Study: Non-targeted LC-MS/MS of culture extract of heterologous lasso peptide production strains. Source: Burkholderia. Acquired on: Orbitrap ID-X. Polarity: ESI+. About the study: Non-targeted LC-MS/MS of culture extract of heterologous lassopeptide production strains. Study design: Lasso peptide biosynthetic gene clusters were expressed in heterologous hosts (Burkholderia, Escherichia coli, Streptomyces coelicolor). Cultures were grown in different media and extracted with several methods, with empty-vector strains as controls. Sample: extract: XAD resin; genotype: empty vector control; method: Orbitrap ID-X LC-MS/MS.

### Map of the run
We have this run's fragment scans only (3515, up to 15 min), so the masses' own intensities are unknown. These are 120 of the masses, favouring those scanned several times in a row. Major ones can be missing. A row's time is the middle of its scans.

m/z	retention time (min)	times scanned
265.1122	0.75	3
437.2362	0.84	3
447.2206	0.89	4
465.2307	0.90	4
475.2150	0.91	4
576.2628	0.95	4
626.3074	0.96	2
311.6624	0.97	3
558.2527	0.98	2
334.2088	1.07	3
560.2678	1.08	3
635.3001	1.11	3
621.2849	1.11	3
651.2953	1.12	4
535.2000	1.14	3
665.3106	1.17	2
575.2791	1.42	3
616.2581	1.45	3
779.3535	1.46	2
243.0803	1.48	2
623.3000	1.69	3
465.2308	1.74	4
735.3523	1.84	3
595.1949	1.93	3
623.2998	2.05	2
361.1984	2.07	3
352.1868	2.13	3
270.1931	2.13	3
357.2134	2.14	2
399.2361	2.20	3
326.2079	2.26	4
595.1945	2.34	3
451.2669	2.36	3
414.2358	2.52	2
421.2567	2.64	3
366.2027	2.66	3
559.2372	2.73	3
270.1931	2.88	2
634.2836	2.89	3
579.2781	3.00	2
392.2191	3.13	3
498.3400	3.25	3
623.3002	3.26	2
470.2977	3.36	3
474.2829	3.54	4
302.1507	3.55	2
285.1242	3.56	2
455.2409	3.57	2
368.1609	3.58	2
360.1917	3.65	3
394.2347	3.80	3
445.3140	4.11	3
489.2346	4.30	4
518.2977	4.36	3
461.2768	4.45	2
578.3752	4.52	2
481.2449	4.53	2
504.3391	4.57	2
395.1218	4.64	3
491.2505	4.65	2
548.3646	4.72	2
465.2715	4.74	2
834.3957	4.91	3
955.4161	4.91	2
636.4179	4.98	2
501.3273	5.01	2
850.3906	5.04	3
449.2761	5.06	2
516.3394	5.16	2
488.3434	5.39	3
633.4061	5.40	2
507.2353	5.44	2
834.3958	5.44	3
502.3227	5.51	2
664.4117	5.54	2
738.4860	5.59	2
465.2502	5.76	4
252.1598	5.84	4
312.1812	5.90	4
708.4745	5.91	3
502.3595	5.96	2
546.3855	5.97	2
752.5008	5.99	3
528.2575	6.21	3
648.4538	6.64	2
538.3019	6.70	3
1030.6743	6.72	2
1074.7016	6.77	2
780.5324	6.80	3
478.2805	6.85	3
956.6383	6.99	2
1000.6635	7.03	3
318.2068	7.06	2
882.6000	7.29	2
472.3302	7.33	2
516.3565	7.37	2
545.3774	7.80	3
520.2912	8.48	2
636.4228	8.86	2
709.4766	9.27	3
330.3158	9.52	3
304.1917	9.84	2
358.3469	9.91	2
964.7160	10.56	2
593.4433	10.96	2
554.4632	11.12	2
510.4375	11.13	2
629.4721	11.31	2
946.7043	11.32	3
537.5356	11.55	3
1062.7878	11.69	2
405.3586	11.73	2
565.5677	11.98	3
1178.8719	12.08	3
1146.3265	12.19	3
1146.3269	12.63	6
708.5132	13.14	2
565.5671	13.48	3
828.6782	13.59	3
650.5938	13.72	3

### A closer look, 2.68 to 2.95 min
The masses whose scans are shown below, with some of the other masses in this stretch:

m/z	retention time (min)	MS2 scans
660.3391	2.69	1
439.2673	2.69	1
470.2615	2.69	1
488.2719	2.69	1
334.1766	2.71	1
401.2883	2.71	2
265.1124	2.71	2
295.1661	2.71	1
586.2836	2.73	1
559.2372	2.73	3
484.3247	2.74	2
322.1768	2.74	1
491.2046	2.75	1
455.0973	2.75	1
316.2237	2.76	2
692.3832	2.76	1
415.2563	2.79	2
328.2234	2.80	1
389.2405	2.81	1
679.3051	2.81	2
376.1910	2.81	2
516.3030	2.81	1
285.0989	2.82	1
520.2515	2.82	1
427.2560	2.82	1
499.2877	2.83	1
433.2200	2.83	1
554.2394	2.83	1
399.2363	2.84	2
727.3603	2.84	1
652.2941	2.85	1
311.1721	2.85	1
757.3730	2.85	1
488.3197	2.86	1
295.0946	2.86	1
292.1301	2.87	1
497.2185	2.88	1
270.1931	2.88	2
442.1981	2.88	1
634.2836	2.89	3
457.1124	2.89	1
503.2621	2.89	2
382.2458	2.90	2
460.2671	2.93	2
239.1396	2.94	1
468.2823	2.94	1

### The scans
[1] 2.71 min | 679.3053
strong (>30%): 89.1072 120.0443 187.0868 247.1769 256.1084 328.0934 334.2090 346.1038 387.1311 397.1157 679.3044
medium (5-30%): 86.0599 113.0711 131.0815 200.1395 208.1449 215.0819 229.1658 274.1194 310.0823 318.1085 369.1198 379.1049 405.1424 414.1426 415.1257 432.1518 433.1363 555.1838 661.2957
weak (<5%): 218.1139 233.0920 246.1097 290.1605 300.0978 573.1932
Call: By mass alone: 131.0815 C5H11N2O2+, 113.0711 C5H9N2O+, 89.1072 C4H13N2+, 86.0599 C4H8NO+. Tentative formulas, best first: C29H43N8O11+, score 0.12.

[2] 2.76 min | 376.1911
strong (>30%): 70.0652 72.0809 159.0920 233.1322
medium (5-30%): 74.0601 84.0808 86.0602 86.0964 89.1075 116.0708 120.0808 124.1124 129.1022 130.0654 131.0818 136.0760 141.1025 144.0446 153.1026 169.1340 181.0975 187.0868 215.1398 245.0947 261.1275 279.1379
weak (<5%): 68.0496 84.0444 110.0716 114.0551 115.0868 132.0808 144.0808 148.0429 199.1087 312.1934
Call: Ion formula probably C16H30N3O5S+.
Annotated peaks: m/z 70.0652 C4H8N+ | m/z 72.0809 C4H10N+ | m/z 74.0601 C3H8NO+ | m/z 84.0444 C4H6NO+ | m/z 84.0808 C5H10N+ | m/z 86.0602 C4H8NO+ | m/z 86.0964 C5H12N+ | m/z 89.1075 C4H13N2+ | m/z 116.0708 C5H10NO2+ | m/z 120.0808 C8H10N+ | m/z 124.1124 C8H14N+ | m/z 129.1022 C6H13N2O+ | m/z 130.0654 C9H8N+ | m/z 131.0818 C5H11N2O2+ | m/z 132.0808 C9H10N+ | m/z 136.0760 C8H10NO+ | m/z 141.1025 C7H13N2O+ | m/z 144.0446 C9H6NO+ | m/z 153.1026 C8H13N2O+ | m/z 159.0920 C10H11N2+ | m/z 169.1340 C9H17N2O+ | m/z 181.0975 C9H13N2O2+ | m/z 187.0868 C11H11N2O+ | m/z 215.1398 C10H19N2O3+ | m/z 233.1322 C10H21N2O2S+ | m/z 245.0947 C10H17N2O3S+ | m/z 261.1275 C11H21N2O3S+ | m/z 279.1379 C11H23N2O4S+

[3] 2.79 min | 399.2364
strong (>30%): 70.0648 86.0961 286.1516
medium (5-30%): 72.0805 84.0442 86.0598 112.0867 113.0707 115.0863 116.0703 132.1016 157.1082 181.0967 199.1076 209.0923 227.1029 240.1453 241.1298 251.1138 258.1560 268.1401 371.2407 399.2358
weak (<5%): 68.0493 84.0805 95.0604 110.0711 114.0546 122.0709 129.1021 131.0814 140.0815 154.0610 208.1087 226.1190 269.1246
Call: Reads as magnesium adduct ion (MgC18H35N2O6+).

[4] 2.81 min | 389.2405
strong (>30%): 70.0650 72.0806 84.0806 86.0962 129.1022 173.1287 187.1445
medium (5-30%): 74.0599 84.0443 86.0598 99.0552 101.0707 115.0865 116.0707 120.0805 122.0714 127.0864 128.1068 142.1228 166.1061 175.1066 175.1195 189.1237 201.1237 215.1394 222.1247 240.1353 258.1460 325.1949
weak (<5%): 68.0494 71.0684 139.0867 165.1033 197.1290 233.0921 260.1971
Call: C17H33N4O6+; most likely C17H32N4O6 as [M+H]+. No structure assigned. Likely class: Polypeptides.
Annotated peaks: m/z 68.0494 C4H6N+ | m/z 70.0650 C4H8N+ | m/z 72.0806 C4H10N+ | m/z 74.0599 C3H8NO+ | m/z 84.0443 C4H6NO+ | m/z 84.0806 C5H10N+ | m/z 86.0598 C4H8NO+ | m/z 86.0962 C5H12N+ | m/z 99.0552 C4H7N2O+ | m/z 101.0707 C4H9N2O+ | m/z 115.0865 C5H11N2O+ | m/z 116.0707 C5H10NO2+ | m/z 120.0805 C8H10N+ | m/z 122.0714 C6H8N3+ | m/z 127.0864 C6H11N2O+ | m/z 128.1068 C7H14NO+ | m/z 129.1022 C6H13N2O+ | m/z 139.0867 C7H11N2O+ | m/z 142.1228 C8H16NO+ | m/z 165.1033 C9H13N2O+ | m/z 173.1287 C8H17N2O2+ | m/z 175.1195 C6H15N4O2+ | m/z 187.1445 C9H19N2O2+ | m/z 189.1237 C8H17N2O3+ | m/z 197.1290 C10H17N2O2+ | m/z 201.1237 C9H17N2O3+ | m/z 215.1394 C10H19N2O3+ | m/z 240.1353 C11H18N3O3+ | m/z 260.1971 C12H26N3O3+

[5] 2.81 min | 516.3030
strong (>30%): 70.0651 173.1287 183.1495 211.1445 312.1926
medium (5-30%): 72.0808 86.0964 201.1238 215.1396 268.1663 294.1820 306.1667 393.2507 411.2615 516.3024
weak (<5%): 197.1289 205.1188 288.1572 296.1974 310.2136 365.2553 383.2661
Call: C23H42N5O8+; most likely C23H41N5O8 as [M+H]+. No structure assigned.
Annotated peaks: m/z 70.0651 C4H8N+ | m/z 72.0808 C4H10N+ | m/z 86.0964 C5H12N+ | m/z 173.1287 C8H17N2O2+ | m/z 183.1495 C10H19N2O+ | m/z 201.1238 C9H17N2O3+ | m/z 211.1445 C11H19N2O2+ | m/z 215.1396 C10H19N2O3+ | m/z 268.1663 C13H22N3O3+ | m/z 294.1820 C15H24N3O3+ | m/z 306.1667 C12H24N3O6+ | m/z 312.1926 C15H26N3O4+ | m/z 365.2553 C19H33N4O3+ | m/z 383.2661 C19H35N4O4+ | m/z 393.2507 C20H33N4O4+ | m/z 516.3024 precursor

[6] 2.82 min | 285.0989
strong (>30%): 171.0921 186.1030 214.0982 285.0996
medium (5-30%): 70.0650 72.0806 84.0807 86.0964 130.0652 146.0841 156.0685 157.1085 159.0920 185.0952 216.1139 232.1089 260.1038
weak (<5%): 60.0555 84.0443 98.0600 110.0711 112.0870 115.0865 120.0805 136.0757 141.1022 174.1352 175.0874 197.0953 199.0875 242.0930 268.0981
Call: Tentative formulas, best first: C14H13N4O3+, score 0.71. The first would be C14H12N4O3 as [M+H]+. If C14H13N4O3+: peaks explained: 242.0930 C13H12N3O2+, 214.0982 C12H12N3O+, 186.1030 C11H12N3+, 171.0921 C11H11N2+, 159.0920 C10H11N2+, 130.0652 C9H8N+, 70.0650 C4H8N+.

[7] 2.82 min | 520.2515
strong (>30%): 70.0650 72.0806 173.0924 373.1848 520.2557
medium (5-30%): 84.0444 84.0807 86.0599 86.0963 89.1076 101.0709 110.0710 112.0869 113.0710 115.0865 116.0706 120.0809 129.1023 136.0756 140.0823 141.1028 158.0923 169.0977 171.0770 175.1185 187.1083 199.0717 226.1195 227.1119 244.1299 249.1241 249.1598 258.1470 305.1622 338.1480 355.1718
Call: By mass alone: 173.0924 C7H13N2O3+, 171.0770 C7H11N2O3+, 169.0977 C8H13N2O2+, 158.0923 C6H12N3O2+, 141.1028 C7H13N2O+, 140.0823 C6H10N3O+, 136.0756 C8H10NO+, 129.1023 C6H13N2O+, 120.0809 C8H10N+, 116.0706 C5H10NO2+, 115.0865 C5H11N2O+, 113.0710 C5H9N2O+, 112.0869 C5H10N3+, 110.0710 C5H8N3+, 101.0709 C4H9N2O+, 89.1076 C4H13N2+, 86.0963 C5H12N+, 86.0599 C4H8NO+, 84.0807 C5H10N+, 84.0444 C4H6NO+, 72.0806 C4H10N+, 70.0650 C4H8N+. Tentative formulas, best first: C22H38N3O11+, score 0.43.

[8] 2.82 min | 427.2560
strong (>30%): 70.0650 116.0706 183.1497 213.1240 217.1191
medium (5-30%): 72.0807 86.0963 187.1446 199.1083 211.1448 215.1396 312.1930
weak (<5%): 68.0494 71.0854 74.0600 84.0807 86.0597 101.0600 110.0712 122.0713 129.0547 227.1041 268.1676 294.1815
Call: C20H35N4O6+; most likely C20H34N4O6 as [M+H]+. No structure assigned.
Annotated peaks: m/z 70.0650 C4H8N+ | m/z 72.0807 C4H10N+ | m/z 86.0963 C5H12N+ | m/z 116.0706 C5H10NO2+ | m/z 183.1497 C10H19N2O+ | m/z 187.1446 C9H19N2O2+ | m/z 199.1083 C9H15N2O3+ | m/z 211.1448 C11H19N2O2+ | m/z 213.1240 C10H17N2O3+ | m/z 215.1396 C10H19N2O3+ | m/z 217.1191 C9H17N2O4+

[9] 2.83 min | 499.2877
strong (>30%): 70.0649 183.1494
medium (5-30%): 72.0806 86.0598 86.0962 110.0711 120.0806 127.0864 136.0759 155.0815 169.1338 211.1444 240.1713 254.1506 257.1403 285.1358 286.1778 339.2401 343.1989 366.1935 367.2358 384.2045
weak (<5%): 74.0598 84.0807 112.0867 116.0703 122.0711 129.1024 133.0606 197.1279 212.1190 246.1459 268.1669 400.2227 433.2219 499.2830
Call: C22H39N6O7+; most likely C22H38N6O7 as [M+H]+. No structure assigned.
Annotated peaks: m/z 70.0649 C4H8N+ | m/z 72.0806 C4H10N+ | m/z 86.0598 C4H8NO+ | m/z 86.0962 C5H12N+ | m/z 110.0711 C5H8N3+ | m/z 116.0703 C5H10NO2+ | m/z 120.0806 C8H10N+ | m/z 122.0711 C6H8N3+ | m/z 127.0864 C6H11N2O+ | m/z 133.0606 C4H9N2O3+ | m/z 136.0759 C8H10NO+ | m/z 155.0815 C7H11N2O2+ | m/z 169.1338 C9H17N2O+ | m/z 183.1494 C10H19N2O+ | m/z 211.1444 C11H19N2O2+ | m/z 240.1713 C12H22N3O2+ | m/z 254.1506 C12H20N3O3+ | m/z 257.1403 C14H17N4O+ | m/z 339.2401 C17H31N4O3+ | m/z 366.1935 C20H24N5O2+ | m/z 384.2045 C20H26N5O3+ | m/z 499.2830 precursor

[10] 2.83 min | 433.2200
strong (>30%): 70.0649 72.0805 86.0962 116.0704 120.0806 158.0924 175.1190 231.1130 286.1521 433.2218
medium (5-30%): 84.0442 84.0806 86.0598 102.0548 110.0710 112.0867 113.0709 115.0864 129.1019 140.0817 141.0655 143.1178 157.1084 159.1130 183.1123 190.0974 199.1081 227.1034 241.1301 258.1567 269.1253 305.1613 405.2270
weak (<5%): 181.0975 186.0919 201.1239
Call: C20H29N6O5+; most likely C20H28N6O5 as [M+H]+. No structure assigned.
Structure candidates for C20H28N6O5 [M+H]+, most likely first: PyroGlu-Phe-Arg, NC(N)=NCCCC(NC(=O)C(Cc1ccccc1)NC(=O)C1CCC(=O)N1)C(=O)O: 38% | not listed: 62%
Annotated peaks: m/z 70.0649 C4H8N+ | m/z 72.0805 C4H10N+ | m/z 84.0442 C4H6NO+ | m/z 84.0806 C5H10N+ | m/z 86.0598 C4H8NO+ | m/z 86.0962 C5H12N+ | m/z 102.0548 C4H8NO2+ | m/z 110.0710 C5H8N3+ | m/z 112.0867 C5H10N3+ | m/z 113.0709 C5H9N2O+ | m/z 115.0864 C5H11N2O+ | m/z 116.0704 C5H10NO2+ | m/z 120.0806 C8H10N+ | m/z 129.1019 C6H13N2O+ | m/z 140.0817 C6H10N3O+ | m/z 141.0655 C6H9N2O2+ | m/z 143.1178 C7H15N2O+ | m/z 157.1084 C6H13N4O+ | m/z 158.0924 C6H12N3O2+ | m/z 159.1130 C7H15N2O2+ | m/z 175.1190 C6H15N4O2+ | m/z 181.0975 C9H13N2O2+ | m/z 183.1123 C9H15N2O2+ | m/z 186.0919 C12H12NO+ | m/z 190.0974 C10H12N3O+ | m/z 199.1081 C9H15N2O3+ | m/z 201.1239 C9H17N2O3+ | m/z 231.1130 C13H15N2O2+ | m/z 241.1301 C10H17N4O3+ | m/z 258.1567 C10H20N5O3+ | m/z 269.1253 C11H17N4O4+ | m/z 286.1521 C11H20N5O4+ | m/z 305.1613 C15H21N4O3+ | m/z 433.2218 precursor

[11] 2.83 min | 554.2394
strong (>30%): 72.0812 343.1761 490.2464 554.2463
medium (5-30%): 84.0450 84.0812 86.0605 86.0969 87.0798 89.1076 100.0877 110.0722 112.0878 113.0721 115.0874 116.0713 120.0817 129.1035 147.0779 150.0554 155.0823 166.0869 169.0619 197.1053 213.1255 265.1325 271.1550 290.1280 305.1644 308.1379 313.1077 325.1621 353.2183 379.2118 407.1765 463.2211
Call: By mass alone: 166.0869 C9H12NO2+, 89.1076 C4H13N2+, 86.0969 C5H12N+, 86.0605 C4H8NO+, 84.0812 C5H10N+, 84.0450 C4H6NO+, 72.0812 C4H10N+.

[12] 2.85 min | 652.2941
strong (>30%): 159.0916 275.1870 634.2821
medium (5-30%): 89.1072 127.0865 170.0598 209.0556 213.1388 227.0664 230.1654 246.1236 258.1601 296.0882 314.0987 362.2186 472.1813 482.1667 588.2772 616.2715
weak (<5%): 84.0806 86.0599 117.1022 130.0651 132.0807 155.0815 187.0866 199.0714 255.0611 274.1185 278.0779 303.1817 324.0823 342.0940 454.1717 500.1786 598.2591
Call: Ion formula probably C28H42N7O11+. This ion alone may not settle the call.
Annotated peaks: m/z 89.1072 C4H13N2+ | m/z 127.0865 C6H11N2O+ | m/z 130.0651 C9H8N+ | m/z 132.0807 C9H10N+ | m/z 155.0815 C7H11N2O2+ | m/z 159.0916 C10H11N2+ | m/z 170.0598 C11H8NO+ | m/z 199.0714 C8H11N2O4+ | m/z 209.0556 C9H9N2O4+ | m/z 213.1388 C14H17N2+ | m/z 227.0664 C9H11N2O5+ | m/z 230.1654 C14H20N3+ | m/z 246.1236 C13H16N3O2+ | m/z 258.1601 C15H20N3O+ | m/z 274.1185 C14H16N3O3+ | m/z 275.1870 C15H23N4O+ | m/z 303.1817 C16H23N4O2+ | m/z 324.0823 C13H14N3O7+ | m/z 454.1717 C21H28NO10+ | m/z 482.1667 C22H28NO11+ | m/z 588.2772 C27H38N7O8+ | m/z 616.2715 C28H38N7O9+ | m/z 634.2821 C28H40N7O10+

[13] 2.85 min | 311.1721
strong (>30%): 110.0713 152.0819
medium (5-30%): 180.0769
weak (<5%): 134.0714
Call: C14H23N4O4+; most likely C14H22N4O4 as [M+H]+. No structure assigned. Likely class: Carboxylic acids and derivatives.
Annotated peaks: m/z 110.0713 C5H8N3+ | m/z 152.0819 C7H10N3O+ | m/z 180.0769 C8H10N3O2+

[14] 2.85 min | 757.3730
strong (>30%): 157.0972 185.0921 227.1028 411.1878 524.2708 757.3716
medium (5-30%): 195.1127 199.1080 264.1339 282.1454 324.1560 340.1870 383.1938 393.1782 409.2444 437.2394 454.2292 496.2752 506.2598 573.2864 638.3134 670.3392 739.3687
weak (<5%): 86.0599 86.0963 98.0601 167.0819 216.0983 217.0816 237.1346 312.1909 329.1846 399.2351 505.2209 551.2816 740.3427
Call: C32H53N8O13+; most likely C32H52N8O13 as [M+H]+. No structure assigned. Likely class: Polypeptides.
Annotated peaks: m/z 86.0599 C4H8NO+ | m/z 86.0963 C5H12N+ | m/z 98.0601 C5H8NO+ | m/z 157.0972 C7H13N2O2+ | m/z 185.0921 C8H13N2O3+ | m/z 195.1127 C10H15N2O2+ | m/z 199.1080 C9H15N2O3+ | m/z 227.1028 C10H15N2O4+ | m/z 264.1339 C13H18N3O3+ | m/z 340.1870 C16H26N3O5+ | m/z 573.2864 C24H41N6O10+ | m/z 638.3134 C28H44N7O10+ | m/z 670.3392 C29H48N7O11+ | m/z 757.3716 precursor

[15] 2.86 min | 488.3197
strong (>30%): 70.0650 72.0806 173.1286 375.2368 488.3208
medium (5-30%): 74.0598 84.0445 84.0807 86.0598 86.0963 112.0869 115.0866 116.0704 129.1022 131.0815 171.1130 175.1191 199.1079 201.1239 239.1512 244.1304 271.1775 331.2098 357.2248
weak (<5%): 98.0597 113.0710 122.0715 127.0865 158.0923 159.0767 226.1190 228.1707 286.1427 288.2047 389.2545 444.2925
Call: By mass alone: 173.1286 C8H17N2O2+, 171.1130 C8H15N2O2+, 131.0815 C5H11N2O2+, 129.1022 C6H13N2O+, 116.0704 C5H10NO2+, 115.0866 C5H11N2O+, 112.0869 C5H10N3+, 86.0963 C5H12N+, 86.0598 C4H8NO+, 84.0807 C5H10N+, 84.0445 C4H6NO+, 74.0598 C3H8NO+, 72.0806 C4H10N+, 70.0650 C4H8N+. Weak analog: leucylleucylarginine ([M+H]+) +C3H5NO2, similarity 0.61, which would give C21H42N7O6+.

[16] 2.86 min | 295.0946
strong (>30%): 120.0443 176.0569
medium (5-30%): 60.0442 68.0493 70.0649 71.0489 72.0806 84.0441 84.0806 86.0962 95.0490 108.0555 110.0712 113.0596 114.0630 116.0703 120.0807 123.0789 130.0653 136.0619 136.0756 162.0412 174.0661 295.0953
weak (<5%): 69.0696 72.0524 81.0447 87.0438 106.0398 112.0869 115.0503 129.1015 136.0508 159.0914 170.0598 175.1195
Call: C14H11N6O2+; most likely C14H10N6O2 as [M+H]+. No structure assigned.
Structure candidates for C14H12N6O3 [M+H-H2O]+, most likely first: Pteroic acid, Nc1nc(O)c2nc(CNc3ccc(C(=O)O)cc3)cnc2n1: 10% | not listed: 90%
Annotated peaks: m/z 68.0493 C4H6N+ | m/z 84.0441 C4H6NO+ | m/z 95.0490 C6H7O+ | m/z 108.0555 C5H6N3+ | m/z 120.0443 C7H6NO+ | m/z 130.0653 C9H8N+ | m/z 136.0619 C5H6N5+ | m/z 162.0412 C6H4N5O+ | m/z 170.0598 C11H8NO+ | m/z 174.0661 C9H8N3O+ | m/z 176.0569 C7H6N5O+ | m/z 295.0953 precursor

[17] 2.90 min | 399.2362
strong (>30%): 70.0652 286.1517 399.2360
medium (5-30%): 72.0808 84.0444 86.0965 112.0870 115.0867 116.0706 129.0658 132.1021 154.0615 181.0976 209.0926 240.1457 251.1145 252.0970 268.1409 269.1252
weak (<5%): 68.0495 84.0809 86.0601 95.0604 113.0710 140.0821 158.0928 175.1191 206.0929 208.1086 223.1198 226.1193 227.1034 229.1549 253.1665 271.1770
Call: Reads as magnesium adduct ion (MgC18H35N2O6+).

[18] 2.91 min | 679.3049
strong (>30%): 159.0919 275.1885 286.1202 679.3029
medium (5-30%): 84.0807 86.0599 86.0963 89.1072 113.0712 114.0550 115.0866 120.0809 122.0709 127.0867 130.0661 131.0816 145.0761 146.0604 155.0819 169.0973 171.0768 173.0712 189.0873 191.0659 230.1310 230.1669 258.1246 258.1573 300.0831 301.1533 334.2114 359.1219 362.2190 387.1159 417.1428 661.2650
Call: Ion formula probably C29H43N8O11+. This spectrum alone may not be enough to confirm it.
Annotated peaks: m/z 84.0807 C5H10N+ | m/z 86.0599 C4H8NO+ | m/z 86.0963 C5H12N+ | m/z 89.1072 C4H13N2+ | m/z 113.0712 C5H9N2O+ | m/z 114.0550 C5H8NO2+ | m/z 115.0866 C5H11N2O+ | m/z 120.0809 C8H10N+ | m/z 122.0709 C6H8N3+ | m/z 127.0867 C6H11N2O+ | m/z 130.0661 C9H8N+ | m/z 131.0816 C5H11N2O2+ | m/z 145.0761 C9H9N2+ | m/z 146.0604 C9H8NO+ | m/z 155.0819 C7H11N2O2+ | m/z 159.0919 C10H11N2+ | m/z 169.0973 C8H13N2O2+ | m/z 171.0768 C7H11N2O3+ | m/z 173.0712 C10H9N2O+ | m/z 189.0873 C7H13N2O4+ | m/z 191.0659 C6H11N2O5+ | m/z 230.1310 C15H18O2+• | m/z 230.1669 C16H22O+• | m/z 258.1246 C14H16N3O2+ | m/z 275.1885 C17H25NO2+• | m/z 286.1202 C17H18O4+• | m/z 359.1219 C14H15N8O4+ | m/z 362.2190 C18H28N5O3+ | m/z 679.3029 precursor

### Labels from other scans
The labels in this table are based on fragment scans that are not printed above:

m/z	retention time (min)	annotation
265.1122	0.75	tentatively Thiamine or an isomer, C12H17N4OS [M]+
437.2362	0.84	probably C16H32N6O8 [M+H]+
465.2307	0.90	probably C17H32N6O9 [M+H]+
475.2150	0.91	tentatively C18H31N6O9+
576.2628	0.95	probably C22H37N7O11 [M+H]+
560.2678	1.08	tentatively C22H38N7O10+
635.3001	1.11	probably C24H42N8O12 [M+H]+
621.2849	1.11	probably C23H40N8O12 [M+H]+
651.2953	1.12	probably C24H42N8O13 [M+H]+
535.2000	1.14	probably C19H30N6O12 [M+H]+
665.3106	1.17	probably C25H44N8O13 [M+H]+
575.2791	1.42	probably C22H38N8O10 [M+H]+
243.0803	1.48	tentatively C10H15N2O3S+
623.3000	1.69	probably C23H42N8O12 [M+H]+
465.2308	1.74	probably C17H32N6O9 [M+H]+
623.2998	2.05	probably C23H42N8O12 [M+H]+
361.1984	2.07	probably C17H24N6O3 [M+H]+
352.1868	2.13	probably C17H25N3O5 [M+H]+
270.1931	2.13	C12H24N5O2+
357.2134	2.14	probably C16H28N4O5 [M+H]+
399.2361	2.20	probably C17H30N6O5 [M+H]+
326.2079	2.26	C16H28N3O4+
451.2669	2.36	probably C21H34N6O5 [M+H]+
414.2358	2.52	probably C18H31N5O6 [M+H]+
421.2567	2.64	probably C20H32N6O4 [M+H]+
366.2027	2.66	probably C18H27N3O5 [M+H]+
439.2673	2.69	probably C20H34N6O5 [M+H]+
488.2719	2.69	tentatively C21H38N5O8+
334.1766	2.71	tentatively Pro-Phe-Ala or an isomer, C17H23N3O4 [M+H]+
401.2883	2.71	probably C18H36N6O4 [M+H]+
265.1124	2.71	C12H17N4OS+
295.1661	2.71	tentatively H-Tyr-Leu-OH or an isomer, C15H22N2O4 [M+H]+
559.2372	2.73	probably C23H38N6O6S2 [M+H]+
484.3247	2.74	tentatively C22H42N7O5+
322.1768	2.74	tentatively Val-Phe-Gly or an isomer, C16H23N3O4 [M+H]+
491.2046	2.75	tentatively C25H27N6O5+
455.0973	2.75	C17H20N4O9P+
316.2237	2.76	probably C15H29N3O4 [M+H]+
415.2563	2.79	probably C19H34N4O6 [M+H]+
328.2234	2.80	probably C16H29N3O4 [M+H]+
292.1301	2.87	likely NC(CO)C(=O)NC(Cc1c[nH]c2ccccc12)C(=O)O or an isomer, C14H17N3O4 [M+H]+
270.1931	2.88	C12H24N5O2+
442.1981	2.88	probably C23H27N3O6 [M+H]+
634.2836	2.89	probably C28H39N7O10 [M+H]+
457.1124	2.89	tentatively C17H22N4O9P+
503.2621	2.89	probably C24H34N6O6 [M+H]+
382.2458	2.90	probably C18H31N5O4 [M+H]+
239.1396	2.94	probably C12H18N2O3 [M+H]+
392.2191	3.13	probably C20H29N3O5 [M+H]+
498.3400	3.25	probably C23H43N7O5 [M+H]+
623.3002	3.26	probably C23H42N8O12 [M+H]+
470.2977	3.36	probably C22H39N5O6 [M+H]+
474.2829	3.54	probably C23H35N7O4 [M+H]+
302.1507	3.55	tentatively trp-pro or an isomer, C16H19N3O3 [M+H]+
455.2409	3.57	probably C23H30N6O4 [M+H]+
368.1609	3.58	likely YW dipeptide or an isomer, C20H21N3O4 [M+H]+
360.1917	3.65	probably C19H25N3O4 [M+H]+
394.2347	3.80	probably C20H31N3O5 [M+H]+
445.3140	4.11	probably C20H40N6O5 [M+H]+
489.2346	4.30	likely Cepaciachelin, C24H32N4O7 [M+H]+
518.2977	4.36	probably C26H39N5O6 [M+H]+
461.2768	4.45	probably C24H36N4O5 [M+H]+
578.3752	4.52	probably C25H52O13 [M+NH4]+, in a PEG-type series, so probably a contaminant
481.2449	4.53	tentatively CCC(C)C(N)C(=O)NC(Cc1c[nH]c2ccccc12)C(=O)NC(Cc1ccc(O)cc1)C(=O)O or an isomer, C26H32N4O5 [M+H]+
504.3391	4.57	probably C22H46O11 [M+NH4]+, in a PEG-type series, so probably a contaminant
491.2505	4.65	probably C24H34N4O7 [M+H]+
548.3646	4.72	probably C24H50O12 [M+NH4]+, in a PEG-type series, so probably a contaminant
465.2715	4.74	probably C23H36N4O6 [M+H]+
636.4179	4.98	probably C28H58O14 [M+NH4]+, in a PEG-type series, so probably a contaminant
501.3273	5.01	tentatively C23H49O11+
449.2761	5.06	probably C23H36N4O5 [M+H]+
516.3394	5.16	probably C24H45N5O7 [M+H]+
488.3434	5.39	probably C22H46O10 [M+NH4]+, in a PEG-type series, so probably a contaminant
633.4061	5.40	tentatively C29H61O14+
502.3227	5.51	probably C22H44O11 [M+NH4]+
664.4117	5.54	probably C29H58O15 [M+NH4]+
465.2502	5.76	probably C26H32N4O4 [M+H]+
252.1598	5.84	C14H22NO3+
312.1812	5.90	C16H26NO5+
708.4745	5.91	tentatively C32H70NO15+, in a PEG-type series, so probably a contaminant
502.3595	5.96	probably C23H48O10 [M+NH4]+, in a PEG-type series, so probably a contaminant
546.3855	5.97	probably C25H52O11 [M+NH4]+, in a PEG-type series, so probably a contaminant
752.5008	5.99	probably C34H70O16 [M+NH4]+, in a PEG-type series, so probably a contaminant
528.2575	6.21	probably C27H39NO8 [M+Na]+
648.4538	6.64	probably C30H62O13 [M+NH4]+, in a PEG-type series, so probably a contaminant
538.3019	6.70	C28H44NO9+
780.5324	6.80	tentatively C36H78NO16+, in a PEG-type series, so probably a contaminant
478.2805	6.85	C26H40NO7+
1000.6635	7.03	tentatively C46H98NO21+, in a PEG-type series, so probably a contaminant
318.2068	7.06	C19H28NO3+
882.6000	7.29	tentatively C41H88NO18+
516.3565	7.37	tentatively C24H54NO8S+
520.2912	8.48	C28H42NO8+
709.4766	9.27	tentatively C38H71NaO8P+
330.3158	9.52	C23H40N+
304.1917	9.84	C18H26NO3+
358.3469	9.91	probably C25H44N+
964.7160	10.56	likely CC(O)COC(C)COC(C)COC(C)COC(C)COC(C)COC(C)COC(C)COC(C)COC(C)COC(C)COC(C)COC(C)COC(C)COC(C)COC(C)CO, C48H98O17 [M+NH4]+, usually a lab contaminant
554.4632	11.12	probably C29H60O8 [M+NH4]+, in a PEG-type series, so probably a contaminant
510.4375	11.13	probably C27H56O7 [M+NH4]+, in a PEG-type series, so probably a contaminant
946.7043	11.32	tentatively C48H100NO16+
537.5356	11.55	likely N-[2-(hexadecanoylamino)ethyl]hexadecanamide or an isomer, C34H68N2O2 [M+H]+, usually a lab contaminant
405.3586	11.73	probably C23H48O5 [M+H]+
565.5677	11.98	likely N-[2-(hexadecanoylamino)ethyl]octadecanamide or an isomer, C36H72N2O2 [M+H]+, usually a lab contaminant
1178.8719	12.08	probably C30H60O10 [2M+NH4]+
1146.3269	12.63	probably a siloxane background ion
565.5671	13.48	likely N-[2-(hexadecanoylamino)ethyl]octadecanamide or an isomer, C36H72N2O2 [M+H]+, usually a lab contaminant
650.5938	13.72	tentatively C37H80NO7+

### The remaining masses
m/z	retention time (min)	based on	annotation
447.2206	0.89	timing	probably [M+H-H2O]+ of the molecule that gives 465.2307 (C17H32N6O9)
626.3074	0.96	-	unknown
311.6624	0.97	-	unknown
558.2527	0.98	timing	probably [M+H-H2O]+ of the molecule that gives 576.2628 (C22H37N7O11)
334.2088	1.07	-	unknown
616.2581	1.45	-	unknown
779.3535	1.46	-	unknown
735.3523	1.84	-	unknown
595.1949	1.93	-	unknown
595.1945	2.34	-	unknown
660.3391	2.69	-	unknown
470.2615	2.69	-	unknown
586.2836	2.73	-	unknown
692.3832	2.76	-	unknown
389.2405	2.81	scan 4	probably C17H32N4O6 [M+H]+
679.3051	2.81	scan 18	tentatively C29H43N8O11+
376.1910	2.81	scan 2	tentatively C16H30N3O5S+
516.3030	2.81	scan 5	probably C23H41N5O8 [M+H]+
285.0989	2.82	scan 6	unknown
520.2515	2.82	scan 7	unknown
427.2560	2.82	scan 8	probably C20H34N4O6 [M+H]+
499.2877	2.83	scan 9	probably C22H38N6O7 [M+H]+
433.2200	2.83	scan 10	probably C20H28N6O5 [M+H]+
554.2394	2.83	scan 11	unknown
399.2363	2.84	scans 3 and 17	probably a magnesium adduct ion
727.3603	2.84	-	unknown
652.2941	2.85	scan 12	tentatively C28H42N7O11+
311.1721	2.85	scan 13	probably C14H22N4O4 [M+H]+
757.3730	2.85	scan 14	probably C32H52N8O13 [M+H]+
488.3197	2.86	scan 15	unknown
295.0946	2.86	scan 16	probably C14H10N6O2 [M+H]+
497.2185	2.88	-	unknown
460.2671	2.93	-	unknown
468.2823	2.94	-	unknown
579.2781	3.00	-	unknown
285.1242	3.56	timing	probably [M+H-NH3]+ of the molecule that gives 302.1507 (tentatively trp-pro or an isomer)
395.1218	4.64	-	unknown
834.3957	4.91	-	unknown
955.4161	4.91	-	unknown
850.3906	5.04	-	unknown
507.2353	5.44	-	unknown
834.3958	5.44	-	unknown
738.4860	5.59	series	probably an ethoxylated polymer, in a series 44.026 Da apart in neutral mass
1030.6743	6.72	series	probably an ethoxylated polymer, in a series 44.026 Da apart in neutral mass
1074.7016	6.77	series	probably an ethoxylated polymer, in a series 44.026 Da apart in neutral mass
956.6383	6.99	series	probably an ethoxylated polymer, in a series 44.026 Da apart in neutral mass
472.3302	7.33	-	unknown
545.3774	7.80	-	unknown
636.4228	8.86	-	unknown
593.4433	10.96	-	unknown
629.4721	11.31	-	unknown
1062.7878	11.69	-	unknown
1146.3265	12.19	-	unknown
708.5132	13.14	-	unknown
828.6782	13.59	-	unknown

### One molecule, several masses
- At 0.90 min, 2 masses probably come from one molecule, C17H32N6O9: 465.2307 [M+H]+ and 447.2206 [M+H-H2O]+.
- At 0.95 min, 2 masses probably come from one molecule, C22H37N7O11: 576.2628 [M+H]+ and 558.2527 [M+H-H2O]+.
- At 3.55 min, 2 masses probably come from one molecule, tentatively trp-pro or an isomer (C16H19N3O3): 302.1507 [M+H]+ and 285.1242 [M+H-NH3]+.